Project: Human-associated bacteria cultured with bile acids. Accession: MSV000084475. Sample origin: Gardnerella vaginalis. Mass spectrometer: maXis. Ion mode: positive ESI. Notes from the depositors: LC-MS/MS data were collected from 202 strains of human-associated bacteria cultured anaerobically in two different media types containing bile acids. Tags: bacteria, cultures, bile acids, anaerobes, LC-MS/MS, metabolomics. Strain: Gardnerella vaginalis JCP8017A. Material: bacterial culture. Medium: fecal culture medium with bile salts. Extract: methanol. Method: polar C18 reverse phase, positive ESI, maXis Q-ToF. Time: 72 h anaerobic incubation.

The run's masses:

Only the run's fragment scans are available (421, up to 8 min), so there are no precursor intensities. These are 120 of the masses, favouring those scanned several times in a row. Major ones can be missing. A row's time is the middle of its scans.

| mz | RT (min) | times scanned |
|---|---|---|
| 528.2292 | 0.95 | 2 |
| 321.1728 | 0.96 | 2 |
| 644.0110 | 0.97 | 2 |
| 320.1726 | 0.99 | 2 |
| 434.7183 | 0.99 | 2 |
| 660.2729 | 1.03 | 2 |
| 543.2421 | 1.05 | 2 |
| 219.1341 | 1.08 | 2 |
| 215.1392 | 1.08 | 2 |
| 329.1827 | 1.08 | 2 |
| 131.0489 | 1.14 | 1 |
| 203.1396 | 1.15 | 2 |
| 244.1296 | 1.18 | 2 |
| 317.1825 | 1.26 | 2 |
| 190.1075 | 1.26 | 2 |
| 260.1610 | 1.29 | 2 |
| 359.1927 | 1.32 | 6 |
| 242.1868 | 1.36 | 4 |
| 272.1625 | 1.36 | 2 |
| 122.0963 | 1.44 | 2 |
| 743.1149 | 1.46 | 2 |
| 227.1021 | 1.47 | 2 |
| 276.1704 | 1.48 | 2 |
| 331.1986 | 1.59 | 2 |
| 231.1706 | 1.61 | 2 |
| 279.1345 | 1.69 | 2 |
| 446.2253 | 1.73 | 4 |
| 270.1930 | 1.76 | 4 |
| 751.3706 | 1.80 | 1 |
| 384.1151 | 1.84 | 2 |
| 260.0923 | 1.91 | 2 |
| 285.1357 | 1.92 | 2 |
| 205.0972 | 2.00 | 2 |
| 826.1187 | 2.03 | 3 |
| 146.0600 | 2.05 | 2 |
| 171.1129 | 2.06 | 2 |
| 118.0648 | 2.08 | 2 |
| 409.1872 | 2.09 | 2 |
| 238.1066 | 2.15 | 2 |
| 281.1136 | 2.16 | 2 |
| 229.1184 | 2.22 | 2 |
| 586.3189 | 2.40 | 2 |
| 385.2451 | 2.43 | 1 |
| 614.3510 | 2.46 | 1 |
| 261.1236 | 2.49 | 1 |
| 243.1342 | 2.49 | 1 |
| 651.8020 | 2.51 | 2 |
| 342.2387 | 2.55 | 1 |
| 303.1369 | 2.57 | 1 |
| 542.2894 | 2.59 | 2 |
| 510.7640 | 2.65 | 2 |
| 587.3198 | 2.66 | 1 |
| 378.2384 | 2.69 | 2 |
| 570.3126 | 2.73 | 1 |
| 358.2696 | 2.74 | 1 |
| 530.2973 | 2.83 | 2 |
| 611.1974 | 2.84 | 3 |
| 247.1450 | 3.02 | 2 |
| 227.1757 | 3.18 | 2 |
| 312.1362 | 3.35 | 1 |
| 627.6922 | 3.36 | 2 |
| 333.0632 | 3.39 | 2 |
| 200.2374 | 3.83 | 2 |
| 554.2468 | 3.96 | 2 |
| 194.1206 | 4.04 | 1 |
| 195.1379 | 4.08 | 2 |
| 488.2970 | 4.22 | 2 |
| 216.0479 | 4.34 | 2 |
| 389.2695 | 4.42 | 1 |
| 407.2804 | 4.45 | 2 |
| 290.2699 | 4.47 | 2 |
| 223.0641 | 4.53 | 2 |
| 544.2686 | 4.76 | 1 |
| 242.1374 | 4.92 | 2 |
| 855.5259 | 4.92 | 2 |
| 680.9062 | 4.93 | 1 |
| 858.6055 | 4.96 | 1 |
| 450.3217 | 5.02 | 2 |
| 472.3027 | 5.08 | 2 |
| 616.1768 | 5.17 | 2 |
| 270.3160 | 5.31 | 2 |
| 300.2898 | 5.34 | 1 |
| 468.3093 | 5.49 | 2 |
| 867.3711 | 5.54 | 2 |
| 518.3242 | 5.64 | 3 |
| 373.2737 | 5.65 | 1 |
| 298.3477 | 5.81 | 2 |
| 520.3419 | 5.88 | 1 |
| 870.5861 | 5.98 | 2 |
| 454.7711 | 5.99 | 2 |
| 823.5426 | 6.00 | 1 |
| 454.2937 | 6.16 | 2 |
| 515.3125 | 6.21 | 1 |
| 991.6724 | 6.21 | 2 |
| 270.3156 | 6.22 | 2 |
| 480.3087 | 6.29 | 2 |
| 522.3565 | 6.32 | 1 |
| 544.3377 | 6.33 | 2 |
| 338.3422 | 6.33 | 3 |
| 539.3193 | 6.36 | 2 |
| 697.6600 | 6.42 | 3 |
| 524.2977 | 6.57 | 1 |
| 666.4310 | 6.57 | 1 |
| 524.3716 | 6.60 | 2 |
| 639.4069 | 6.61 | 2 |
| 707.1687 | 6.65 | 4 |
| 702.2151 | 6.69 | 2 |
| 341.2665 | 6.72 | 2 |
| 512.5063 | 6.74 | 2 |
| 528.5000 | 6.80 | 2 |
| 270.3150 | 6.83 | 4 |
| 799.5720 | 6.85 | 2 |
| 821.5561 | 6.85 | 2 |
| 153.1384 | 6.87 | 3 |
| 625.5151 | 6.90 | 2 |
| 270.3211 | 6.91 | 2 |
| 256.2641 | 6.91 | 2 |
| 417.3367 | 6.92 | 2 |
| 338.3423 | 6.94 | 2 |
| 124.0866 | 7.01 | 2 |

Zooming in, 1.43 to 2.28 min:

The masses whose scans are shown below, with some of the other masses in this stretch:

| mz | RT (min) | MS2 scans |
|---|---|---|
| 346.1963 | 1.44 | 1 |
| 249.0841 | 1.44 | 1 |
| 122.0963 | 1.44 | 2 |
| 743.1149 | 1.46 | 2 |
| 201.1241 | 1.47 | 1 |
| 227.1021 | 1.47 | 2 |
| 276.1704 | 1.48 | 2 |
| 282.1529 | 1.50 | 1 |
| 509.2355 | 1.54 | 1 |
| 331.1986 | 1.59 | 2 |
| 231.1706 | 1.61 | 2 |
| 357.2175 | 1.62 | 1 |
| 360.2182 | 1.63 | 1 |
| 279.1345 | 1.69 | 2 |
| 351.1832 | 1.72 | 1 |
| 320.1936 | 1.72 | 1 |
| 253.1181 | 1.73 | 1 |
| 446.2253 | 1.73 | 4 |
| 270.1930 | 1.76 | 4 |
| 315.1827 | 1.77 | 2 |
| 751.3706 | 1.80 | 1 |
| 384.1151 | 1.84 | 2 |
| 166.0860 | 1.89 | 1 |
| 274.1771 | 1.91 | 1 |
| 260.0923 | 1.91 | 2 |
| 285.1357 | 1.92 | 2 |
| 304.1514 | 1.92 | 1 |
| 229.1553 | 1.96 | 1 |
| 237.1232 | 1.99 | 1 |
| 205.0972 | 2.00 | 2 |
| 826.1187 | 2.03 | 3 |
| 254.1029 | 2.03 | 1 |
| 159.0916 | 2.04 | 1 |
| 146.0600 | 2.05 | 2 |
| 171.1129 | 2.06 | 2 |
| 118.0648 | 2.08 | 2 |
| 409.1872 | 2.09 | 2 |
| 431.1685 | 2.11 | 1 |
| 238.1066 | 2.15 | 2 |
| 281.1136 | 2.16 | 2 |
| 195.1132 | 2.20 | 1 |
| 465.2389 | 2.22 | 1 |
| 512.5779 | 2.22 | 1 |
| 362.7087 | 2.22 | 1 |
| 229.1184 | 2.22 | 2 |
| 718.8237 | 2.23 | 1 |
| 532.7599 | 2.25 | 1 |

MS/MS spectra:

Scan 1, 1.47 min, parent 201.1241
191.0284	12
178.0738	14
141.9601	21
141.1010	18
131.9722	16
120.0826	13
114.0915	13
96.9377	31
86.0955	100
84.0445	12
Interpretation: Ion formula C9H17N2O3+; adduct and structure open. A better scan would help confirm this.

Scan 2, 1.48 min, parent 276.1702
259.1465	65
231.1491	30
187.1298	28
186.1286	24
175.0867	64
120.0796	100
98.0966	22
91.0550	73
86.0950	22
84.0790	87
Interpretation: Ion formula probably C15H22N3O2+.

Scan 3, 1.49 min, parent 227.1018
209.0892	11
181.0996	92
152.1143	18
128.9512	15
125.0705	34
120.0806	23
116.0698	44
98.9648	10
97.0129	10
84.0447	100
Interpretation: Ion formula probably C10H15N2O4+. Class: Carboxylic acids and derivatives.
Fragment ions:
84.0447 C4H6NO+
116.0698 C5H10NO2+
120.0806 C8H10N+
125.0705 C6H9N2O+

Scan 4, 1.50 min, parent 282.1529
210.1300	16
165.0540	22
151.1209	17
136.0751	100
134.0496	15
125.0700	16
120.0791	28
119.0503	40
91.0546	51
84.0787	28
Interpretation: Low-mass fragments fit 91.0546 C7H7+. No confident formula. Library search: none.

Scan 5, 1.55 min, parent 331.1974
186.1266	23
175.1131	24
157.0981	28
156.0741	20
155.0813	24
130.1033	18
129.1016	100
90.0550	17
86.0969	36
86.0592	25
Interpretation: Ion formula probably C14H27N4O5+. A better scan would help confirm this.
Fragment ions:
86.0592 C4H8NO+
86.0969 C5H12N+
90.0550 C3H8NO2+
129.1016 C6H13N2O+
155.0813 C7H11N2O2+
186.1266 C13H16N+
Possible structures for C14H26N4O5 [M+H]+ (probability):
0.11 Leu-Gln-Ala, CC(C)CC(N)C(=O)NC(CCC(N)=O)C(=O)NC(C)C(=O)O
0.05 Ile-Gln-Ala, CCC(C)C(N)C(=O)NC(CCC(N)=O)C(=O)NC(C)C(=O)O
0.03 Ala-Gln-Ile, CCC(C)C(NC(=O)C(CCC(N)=O)NC(=O)C(C)N)C(=O)O
0.81 not listed

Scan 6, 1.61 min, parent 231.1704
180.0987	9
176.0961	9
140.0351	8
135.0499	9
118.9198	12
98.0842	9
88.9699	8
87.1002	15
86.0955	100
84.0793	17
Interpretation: Likely formula C11H22N2O3 ([M+H]+, ion C11H23N2O3+).
Fragment ions:
86.0955 C5H12N+

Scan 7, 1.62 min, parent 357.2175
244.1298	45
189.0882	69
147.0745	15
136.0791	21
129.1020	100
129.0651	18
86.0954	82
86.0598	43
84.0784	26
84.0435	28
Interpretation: Ion formula probably C21H29N2O3+.

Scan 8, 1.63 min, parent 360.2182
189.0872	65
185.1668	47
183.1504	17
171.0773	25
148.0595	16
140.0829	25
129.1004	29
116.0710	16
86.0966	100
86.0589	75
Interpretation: Ion formula probably C21H30NO4+. A better scan would help confirm this.

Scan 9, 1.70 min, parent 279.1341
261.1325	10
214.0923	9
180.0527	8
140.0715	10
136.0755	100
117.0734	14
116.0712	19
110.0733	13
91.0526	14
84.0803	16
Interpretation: Likely formula C14H18N2O4 ([M+H]+, ion C14H19N2O4+). Class: Carboxylic acids and derivatives.
Fragment ions:
84.0803 C5H10N+
116.0712 C5H10NO2+
136.0755 C8H10NO+

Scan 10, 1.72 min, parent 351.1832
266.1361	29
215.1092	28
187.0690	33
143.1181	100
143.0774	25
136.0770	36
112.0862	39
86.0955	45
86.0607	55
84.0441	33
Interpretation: Ion formula probably C19H28ClN2O2+. A better scan would help confirm this.

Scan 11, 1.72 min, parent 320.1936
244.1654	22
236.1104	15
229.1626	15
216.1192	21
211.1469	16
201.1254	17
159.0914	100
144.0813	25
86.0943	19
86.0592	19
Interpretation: Low-mass fragments fit 86.0592 C4H8NO+. No confident formula. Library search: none.

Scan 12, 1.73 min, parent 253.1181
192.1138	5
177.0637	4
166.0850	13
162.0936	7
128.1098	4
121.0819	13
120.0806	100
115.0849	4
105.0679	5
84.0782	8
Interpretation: Likely formula C12H16N2O4 ([M+H]+, ion C12H17N2O4+).
Fragment ions:
120.0806 C8H10N+

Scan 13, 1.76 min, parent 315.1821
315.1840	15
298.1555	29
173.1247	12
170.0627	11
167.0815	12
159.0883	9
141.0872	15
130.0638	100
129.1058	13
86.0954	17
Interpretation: Ion formula probably C17H23N4O2+. A better scan would help confirm this.

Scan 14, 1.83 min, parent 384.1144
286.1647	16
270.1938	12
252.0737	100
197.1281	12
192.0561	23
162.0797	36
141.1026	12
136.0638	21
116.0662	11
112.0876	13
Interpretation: [M+H]+ of C14H17N5O8; best candidate, uncertain: S-N6-succinyladenosine, O=C(O)CC(Nc1ncnc2c1ncn2C1OC(CO)C(O)C1O)C(=O)O.
Fragment ions:
112.0876 C5H10N3+
136.0638 C7H8N2O+•
141.1026 C7H13N2O+
Possible structures for C14H17N5O8 [M+H]+ (probability):
0.65 S-N6-succinyladenosine, O=C(O)CC(Nc1ncnc2c1ncn2C1OC(CO)C(O)C1O)C(=O)O
0.35 not listed

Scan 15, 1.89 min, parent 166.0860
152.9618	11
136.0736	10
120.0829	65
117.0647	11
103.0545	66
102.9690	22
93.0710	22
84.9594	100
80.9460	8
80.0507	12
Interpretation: Ion formula C9H12NO2+; adduct and structure open. A better scan would help confirm this.

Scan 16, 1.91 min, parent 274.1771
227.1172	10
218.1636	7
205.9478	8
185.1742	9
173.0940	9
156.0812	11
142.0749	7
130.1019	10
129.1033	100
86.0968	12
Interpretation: Ion formula probably C12H24N3O4+. A better scan would help confirm this.

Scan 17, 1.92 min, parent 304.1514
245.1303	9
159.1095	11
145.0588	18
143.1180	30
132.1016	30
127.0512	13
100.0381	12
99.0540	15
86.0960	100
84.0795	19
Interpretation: Ion formula C12H22N3O6+; adduct and structure open. A better scan would help confirm this.
Fragment ions:
86.0960 C5H12N+
132.1016 C6H14NO2+
143.1180 C7H15N2O+
Possible structures for C12H21N3O6 [M+H]+ (probability):
0.19 Asp-Gly-Leu, CC(C)CC(NC(=O)CNC(=O)C(N)CC(=O)O)C(=O)O
0.07 Gly-Asp-Leu, CC(C)CC(NC(=O)C(CC(=O)O)NC(=O)CN)C(=O)O
0.06 Asp-Gly-Ile, CCC(C)C(NC(=O)CNC(=O)C(N)CC(=O)O)C(=O)O
0.03 CC(C)CC(N)C(=O)NC(CC(C(=O)O)C(=O)O)C(N)=O (in silico)
0.65 not listed

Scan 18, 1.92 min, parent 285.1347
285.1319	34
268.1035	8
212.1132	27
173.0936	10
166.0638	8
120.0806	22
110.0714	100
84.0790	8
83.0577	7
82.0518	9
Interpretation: Likely formula C15H16N4O2 ([M+H]+, ion C15H17N4O2+).
Fragment ions:
110.0714 C5H8N3+
120.0806 C8H10N+
173.0936 C10H11N3+•
285.1319 C15H17N4O2+ (precursor)
Possible structures (probability):
0.31 CYCLO(-HIS-PHE), O=C1NC(Cc2cnc[nH]2)C(=O)NC1Cc1ccccc1 as [M+H]+
0.05 Histidinyl-Phenylalanine, NC(Cc1cnc[nH]1)C(=O)NC(Cc1ccccc1)C(=O)O as [M+H-H2O]+
0.64 not listed

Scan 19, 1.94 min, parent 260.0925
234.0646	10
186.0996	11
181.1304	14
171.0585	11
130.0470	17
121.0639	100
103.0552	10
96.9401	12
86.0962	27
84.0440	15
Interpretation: Likely formula C14H13NO4 ([M+H]+, ion C14H14NO4+).
Fragment ions:
84.0440 C4H6NO+
121.0639 C8H9O+

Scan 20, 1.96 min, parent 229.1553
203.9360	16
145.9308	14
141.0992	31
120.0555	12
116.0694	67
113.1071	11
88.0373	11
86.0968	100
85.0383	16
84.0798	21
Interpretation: Ion formula probably C11H21N2O3+.

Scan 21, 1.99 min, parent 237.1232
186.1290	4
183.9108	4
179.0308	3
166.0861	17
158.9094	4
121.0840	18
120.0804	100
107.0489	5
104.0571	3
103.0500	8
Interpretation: Likely formula C12H16N2O3 ([M+H]+, ion C12H17N2O3+).
Fragment ions:
103.0500 C3H7N2O2+
107.0489 C7H7O+
120.0804 C8H10N+
166.0861 C9H12NO2+
Possible structures for C12H16N2O3 [M+H]+ (probability):
0.06 Ala-phe, CC(N)C(=O)NC(Cc1ccccc1)C(=O)O
0.05 beta-Ala-Phe, NCCC(=O)NC(Cc1ccccc1)C(=O)O
0.89 not listed

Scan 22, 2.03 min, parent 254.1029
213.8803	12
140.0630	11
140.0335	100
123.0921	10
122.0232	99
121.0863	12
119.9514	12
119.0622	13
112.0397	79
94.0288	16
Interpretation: Likely formula C12H15NO5 ([M+H]+, ion C12H16NO5+).
Fragment ions:
94.0288 C5H4NO+
112.0397 C5H6NO2+
122.0232 C6H4NO2+
140.0335 C6H6NO3+

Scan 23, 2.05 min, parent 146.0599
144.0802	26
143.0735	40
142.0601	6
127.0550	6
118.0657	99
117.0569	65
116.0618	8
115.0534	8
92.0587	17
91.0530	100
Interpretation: Ion formula C9H8NO+; adduct and structure open. A better scan would help confirm this.

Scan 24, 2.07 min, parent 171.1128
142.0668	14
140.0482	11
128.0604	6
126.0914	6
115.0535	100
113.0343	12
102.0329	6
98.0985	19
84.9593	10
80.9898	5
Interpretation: Ion formula probably C8H15N2O2+. Much of the strong signal is not assigned to this ion.

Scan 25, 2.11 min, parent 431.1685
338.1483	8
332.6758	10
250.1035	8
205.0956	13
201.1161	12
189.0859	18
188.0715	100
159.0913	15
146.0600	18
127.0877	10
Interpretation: Ion formula probably C22H24N4NaO4+. This ion alone may not settle the call.

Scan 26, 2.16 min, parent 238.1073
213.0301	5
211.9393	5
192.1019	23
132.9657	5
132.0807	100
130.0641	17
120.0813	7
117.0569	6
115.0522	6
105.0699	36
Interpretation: Tentatively 2-[(2-methoxyacetyl)amino]-3-phenylpropanoic acid, COCC(=O)NC(Cc1ccccc1)C(=O)O or a related isomer (C12H15NO4, [M+H]+).
Fragment ions:
105.0699 C8H9+
120.0813 C8H10N+
130.0641 C9H8N+
132.0807 C9H10N+
192.1019 C11H14NO2+
Possible structures for C12H15NO4 [M+H]+ (probability):
0.34 2-[(2-methoxyacetyl)amino]-3-phenylpropanoic acid, COCC(=O)NC(Cc1ccccc1)C(=O)O
0.05 N-lactoyl-phenylalanine, CC(O)C(=O)NC(Cc1ccccc1)C(=O)O
0.61 not listed

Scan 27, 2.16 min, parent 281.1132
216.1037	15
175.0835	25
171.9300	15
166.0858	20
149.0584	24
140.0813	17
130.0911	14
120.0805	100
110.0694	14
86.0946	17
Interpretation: Tentatively Asp-Phe, NC(CC(=O)O)C(=O)NC(Cc1ccccc1)C(=O)O or a related isomer (C13H16N2O5, [M+H]+).

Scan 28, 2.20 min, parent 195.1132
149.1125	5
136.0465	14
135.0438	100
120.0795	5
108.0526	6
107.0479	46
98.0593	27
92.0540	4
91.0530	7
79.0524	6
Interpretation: Ion formula C10H15N2O2+; adduct and structure open. A better scan would help confirm this.
Fragment ions:
98.0593 C5H8NO+
135.0438 C8H7O2+
Possible structures for C10H14N2O2 [M+H]+ (probability):
0.42 O=C1C2CCCN2C(=O)C2CCCN12
0.04 C=CCC1NC(=O)C2CCCN2C1=O
0.03 3,6-bis(prop-2-enyl)piperazine-2,5-dione, C=CCC1NC(=O)C(CC=C)NC1=O
0.51 not listed

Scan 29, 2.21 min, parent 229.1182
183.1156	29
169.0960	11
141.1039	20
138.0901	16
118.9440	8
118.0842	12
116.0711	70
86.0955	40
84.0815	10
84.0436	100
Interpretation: Likely formula C10H16N2O4 ([M+H]+, ion C10H17N2O4+). Class: Carboxylic acids and derivatives.
Fragment ions:
84.0436 C4H6NO+
84.0815 C5H10N+
86.0955 C5H12N+
116.0711 C5H10NO2+
138.0901 C8H12NO+
169.0960 C8H13N2O2+

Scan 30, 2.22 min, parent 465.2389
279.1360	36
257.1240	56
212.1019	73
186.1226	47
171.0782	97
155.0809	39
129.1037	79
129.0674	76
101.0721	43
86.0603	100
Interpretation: Low-mass fragments fit 86.0603 C4H8NO+. No confident formula. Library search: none.

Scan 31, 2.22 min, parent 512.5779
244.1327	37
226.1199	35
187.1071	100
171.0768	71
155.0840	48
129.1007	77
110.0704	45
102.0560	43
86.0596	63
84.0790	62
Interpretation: Low-mass fragments fit 110.0704 C5H8N3+, 86.0596 C4H8NO+. No confident formula. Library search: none.

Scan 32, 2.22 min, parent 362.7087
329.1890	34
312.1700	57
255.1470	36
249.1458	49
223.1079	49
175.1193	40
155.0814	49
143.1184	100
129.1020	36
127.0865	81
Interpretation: Low-mass fragments fit 143.1184 C7H15N2O+. No confident formula. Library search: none.

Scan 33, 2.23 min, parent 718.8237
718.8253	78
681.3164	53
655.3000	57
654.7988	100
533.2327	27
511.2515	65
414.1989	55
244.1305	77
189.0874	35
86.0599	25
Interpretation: Low-mass fragments fit 86.0599 C4H8NO+. No confident formula. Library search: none.

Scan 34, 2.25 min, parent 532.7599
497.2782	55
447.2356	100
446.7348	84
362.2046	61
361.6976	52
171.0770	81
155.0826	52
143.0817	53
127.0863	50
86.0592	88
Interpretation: Low-mass fragments fit 86.0592 C4H8NO+. No confident formula. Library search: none.

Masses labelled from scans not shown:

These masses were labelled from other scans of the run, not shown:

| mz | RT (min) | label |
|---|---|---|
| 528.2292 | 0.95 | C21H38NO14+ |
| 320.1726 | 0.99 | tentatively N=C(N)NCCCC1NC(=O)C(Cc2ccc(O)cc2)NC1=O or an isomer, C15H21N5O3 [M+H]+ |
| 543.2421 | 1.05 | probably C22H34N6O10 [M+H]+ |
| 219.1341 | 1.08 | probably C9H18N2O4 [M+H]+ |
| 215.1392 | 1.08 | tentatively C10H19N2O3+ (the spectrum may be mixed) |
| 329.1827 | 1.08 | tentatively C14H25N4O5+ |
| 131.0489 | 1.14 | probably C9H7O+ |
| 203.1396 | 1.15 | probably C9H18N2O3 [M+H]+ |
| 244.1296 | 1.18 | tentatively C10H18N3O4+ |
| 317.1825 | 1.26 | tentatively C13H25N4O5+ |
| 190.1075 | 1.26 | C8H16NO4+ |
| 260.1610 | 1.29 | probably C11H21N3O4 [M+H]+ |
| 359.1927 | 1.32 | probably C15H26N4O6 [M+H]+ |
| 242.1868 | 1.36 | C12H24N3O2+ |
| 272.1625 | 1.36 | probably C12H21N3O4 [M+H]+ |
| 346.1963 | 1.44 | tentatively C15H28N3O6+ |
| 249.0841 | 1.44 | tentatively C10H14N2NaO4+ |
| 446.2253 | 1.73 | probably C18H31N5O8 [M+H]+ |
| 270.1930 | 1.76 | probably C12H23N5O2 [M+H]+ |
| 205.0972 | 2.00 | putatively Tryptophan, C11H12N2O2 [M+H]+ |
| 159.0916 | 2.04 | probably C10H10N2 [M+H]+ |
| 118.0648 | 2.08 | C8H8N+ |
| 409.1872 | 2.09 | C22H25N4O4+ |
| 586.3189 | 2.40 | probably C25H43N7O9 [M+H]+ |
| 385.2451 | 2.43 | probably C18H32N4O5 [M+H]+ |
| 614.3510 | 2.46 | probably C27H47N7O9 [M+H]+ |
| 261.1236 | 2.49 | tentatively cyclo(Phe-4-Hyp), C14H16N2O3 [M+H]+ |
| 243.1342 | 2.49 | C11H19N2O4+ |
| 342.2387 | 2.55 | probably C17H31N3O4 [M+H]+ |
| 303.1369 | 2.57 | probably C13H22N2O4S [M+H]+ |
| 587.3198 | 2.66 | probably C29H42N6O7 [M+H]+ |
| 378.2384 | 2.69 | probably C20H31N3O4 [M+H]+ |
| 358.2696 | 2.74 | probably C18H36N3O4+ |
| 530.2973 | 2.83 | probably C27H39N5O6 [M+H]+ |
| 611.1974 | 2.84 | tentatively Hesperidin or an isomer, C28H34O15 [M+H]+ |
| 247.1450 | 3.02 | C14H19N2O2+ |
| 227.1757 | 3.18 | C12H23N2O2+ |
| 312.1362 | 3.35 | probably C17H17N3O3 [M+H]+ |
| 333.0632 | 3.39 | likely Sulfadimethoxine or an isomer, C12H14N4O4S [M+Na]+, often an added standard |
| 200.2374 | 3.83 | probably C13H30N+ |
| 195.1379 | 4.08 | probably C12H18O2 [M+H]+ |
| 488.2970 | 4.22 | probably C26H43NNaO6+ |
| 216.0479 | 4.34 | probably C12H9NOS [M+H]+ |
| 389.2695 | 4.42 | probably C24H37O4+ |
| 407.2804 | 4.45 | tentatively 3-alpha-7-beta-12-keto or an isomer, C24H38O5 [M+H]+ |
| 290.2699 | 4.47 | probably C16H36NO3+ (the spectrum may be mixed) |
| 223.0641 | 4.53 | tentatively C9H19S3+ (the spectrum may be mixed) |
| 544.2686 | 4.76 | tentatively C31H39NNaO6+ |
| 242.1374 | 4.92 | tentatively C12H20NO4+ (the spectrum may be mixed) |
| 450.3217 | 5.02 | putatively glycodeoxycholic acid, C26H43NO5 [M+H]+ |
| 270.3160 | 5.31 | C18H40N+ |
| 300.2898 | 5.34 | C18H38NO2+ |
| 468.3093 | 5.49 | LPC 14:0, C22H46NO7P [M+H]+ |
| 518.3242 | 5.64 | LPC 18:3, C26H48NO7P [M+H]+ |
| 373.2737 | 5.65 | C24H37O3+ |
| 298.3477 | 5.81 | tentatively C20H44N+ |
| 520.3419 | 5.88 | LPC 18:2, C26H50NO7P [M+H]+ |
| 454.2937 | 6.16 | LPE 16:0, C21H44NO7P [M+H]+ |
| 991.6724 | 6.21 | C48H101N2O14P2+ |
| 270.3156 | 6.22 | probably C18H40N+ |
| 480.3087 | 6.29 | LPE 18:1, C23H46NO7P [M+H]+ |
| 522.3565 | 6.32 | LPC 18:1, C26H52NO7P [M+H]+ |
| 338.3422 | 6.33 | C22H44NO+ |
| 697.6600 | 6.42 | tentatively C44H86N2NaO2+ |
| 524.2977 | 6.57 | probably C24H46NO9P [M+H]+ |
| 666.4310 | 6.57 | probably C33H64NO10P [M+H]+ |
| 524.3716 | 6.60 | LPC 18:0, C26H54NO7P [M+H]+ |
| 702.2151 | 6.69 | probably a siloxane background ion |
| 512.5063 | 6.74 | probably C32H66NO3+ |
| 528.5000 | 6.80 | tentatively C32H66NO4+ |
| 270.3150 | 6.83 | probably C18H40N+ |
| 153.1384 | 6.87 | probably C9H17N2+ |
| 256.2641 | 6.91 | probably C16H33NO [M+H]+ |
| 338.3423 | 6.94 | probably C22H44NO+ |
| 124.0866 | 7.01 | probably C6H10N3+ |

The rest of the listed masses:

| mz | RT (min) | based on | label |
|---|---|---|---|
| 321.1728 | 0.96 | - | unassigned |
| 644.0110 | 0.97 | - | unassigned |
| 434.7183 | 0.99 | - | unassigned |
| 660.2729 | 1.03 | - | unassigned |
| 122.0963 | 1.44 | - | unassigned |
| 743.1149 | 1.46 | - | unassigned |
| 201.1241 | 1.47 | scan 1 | probably C9H17N2O3+ |
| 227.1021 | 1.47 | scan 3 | tentatively C10H15N2O4+ |
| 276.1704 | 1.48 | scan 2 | tentatively C15H22N3O2+ |
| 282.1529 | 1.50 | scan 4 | unassigned |
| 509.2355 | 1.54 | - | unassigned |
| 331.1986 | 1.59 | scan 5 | tentatively C14H27N4O5+ |
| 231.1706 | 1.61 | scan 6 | probably C11H22N2O3 [M+H]+ |
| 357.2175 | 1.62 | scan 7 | tentatively C21H29N2O3+ |
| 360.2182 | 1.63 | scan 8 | tentatively C21H30NO4+ |
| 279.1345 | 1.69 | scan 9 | probably C14H18N2O4 [M+H]+ |
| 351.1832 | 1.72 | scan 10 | tentatively C19H28ClN2O2+ |
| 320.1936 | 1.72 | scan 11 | unassigned |
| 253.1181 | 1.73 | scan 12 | probably C12H16N2O4 [M+H]+ |
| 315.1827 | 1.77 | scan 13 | tentatively C17H23N4O2+ |
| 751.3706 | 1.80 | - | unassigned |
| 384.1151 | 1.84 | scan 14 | tentatively S-N6-succinyladenosine, C14H17N5O8 [M+H]+ |
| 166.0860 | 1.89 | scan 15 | probably C9H12NO2+ |
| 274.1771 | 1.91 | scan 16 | tentatively C12H24N3O4+ |
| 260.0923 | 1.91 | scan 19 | probably C14H13NO4 [M+H]+ |
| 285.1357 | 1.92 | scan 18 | probably C15H16N4O2 [M+H]+ |
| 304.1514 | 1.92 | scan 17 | probably C12H22N3O6+ |
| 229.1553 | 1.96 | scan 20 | tentatively C11H21N2O3+ |
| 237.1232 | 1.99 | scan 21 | probably C12H16N2O3 [M+H]+ |
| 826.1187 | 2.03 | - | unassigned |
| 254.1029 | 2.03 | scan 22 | probably C12H15NO5 [M+H]+ |
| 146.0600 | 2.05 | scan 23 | probably C9H8NO+ |
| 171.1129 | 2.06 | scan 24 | tentatively C8H15N2O2+ (the spectrum may be mixed) |
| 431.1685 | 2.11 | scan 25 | tentatively C22H24N4NaO4+ |
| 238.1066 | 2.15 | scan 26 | tentatively 2-[(2-methoxyacetyl)amino]-3-phenylpropanoic acid or an isomer, C12H15NO4 [M+H]+ |
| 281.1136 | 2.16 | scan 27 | tentatively Asp-Phe or an isomer, C13H16N2O5 [M+H]+ |
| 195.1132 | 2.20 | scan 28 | probably C10H15N2O2+ |
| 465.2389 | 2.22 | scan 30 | unassigned |
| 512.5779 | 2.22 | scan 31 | unassigned |
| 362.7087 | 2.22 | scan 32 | unassigned |
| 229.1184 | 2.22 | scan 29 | probably C10H16N2O4 [M+H]+ |
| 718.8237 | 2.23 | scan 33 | unassigned |
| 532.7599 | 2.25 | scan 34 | unassigned |
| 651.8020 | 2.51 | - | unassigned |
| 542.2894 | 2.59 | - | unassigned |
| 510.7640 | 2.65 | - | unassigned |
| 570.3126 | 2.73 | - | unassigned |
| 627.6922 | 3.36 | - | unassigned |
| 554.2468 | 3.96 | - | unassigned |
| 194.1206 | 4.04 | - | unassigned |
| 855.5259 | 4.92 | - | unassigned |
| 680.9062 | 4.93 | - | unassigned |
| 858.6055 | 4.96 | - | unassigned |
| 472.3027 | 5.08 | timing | probably [M+Na]+ of the molecule that gives 450.3217 (putatively glycodeoxycholic acid) |
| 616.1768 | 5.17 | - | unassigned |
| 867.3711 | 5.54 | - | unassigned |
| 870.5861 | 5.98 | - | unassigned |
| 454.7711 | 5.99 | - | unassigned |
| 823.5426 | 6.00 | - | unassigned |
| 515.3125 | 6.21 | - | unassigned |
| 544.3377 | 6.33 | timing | probably [M+Na]+ of the molecule that gives 522.3565 (LPC 18:1) |
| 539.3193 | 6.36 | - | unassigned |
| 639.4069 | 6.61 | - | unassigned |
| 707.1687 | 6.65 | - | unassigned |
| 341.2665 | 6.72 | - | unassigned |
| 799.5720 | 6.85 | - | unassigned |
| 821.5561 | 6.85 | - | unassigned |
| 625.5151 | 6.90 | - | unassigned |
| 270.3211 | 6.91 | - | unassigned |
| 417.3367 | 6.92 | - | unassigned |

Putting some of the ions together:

- At 5.02 min, 2 masses probably come from one molecule, putatively glycodeoxycholic acid (C26H43NO5): 450.3217 [M+H]+ and 472.3027 [M+Na]+.
- At 6.32 min, 2 masses probably come from one molecule, LPC 18:1 (C26H52NO7P): 522.3565 [M+H]+ and 544.3377 [M+Na]+.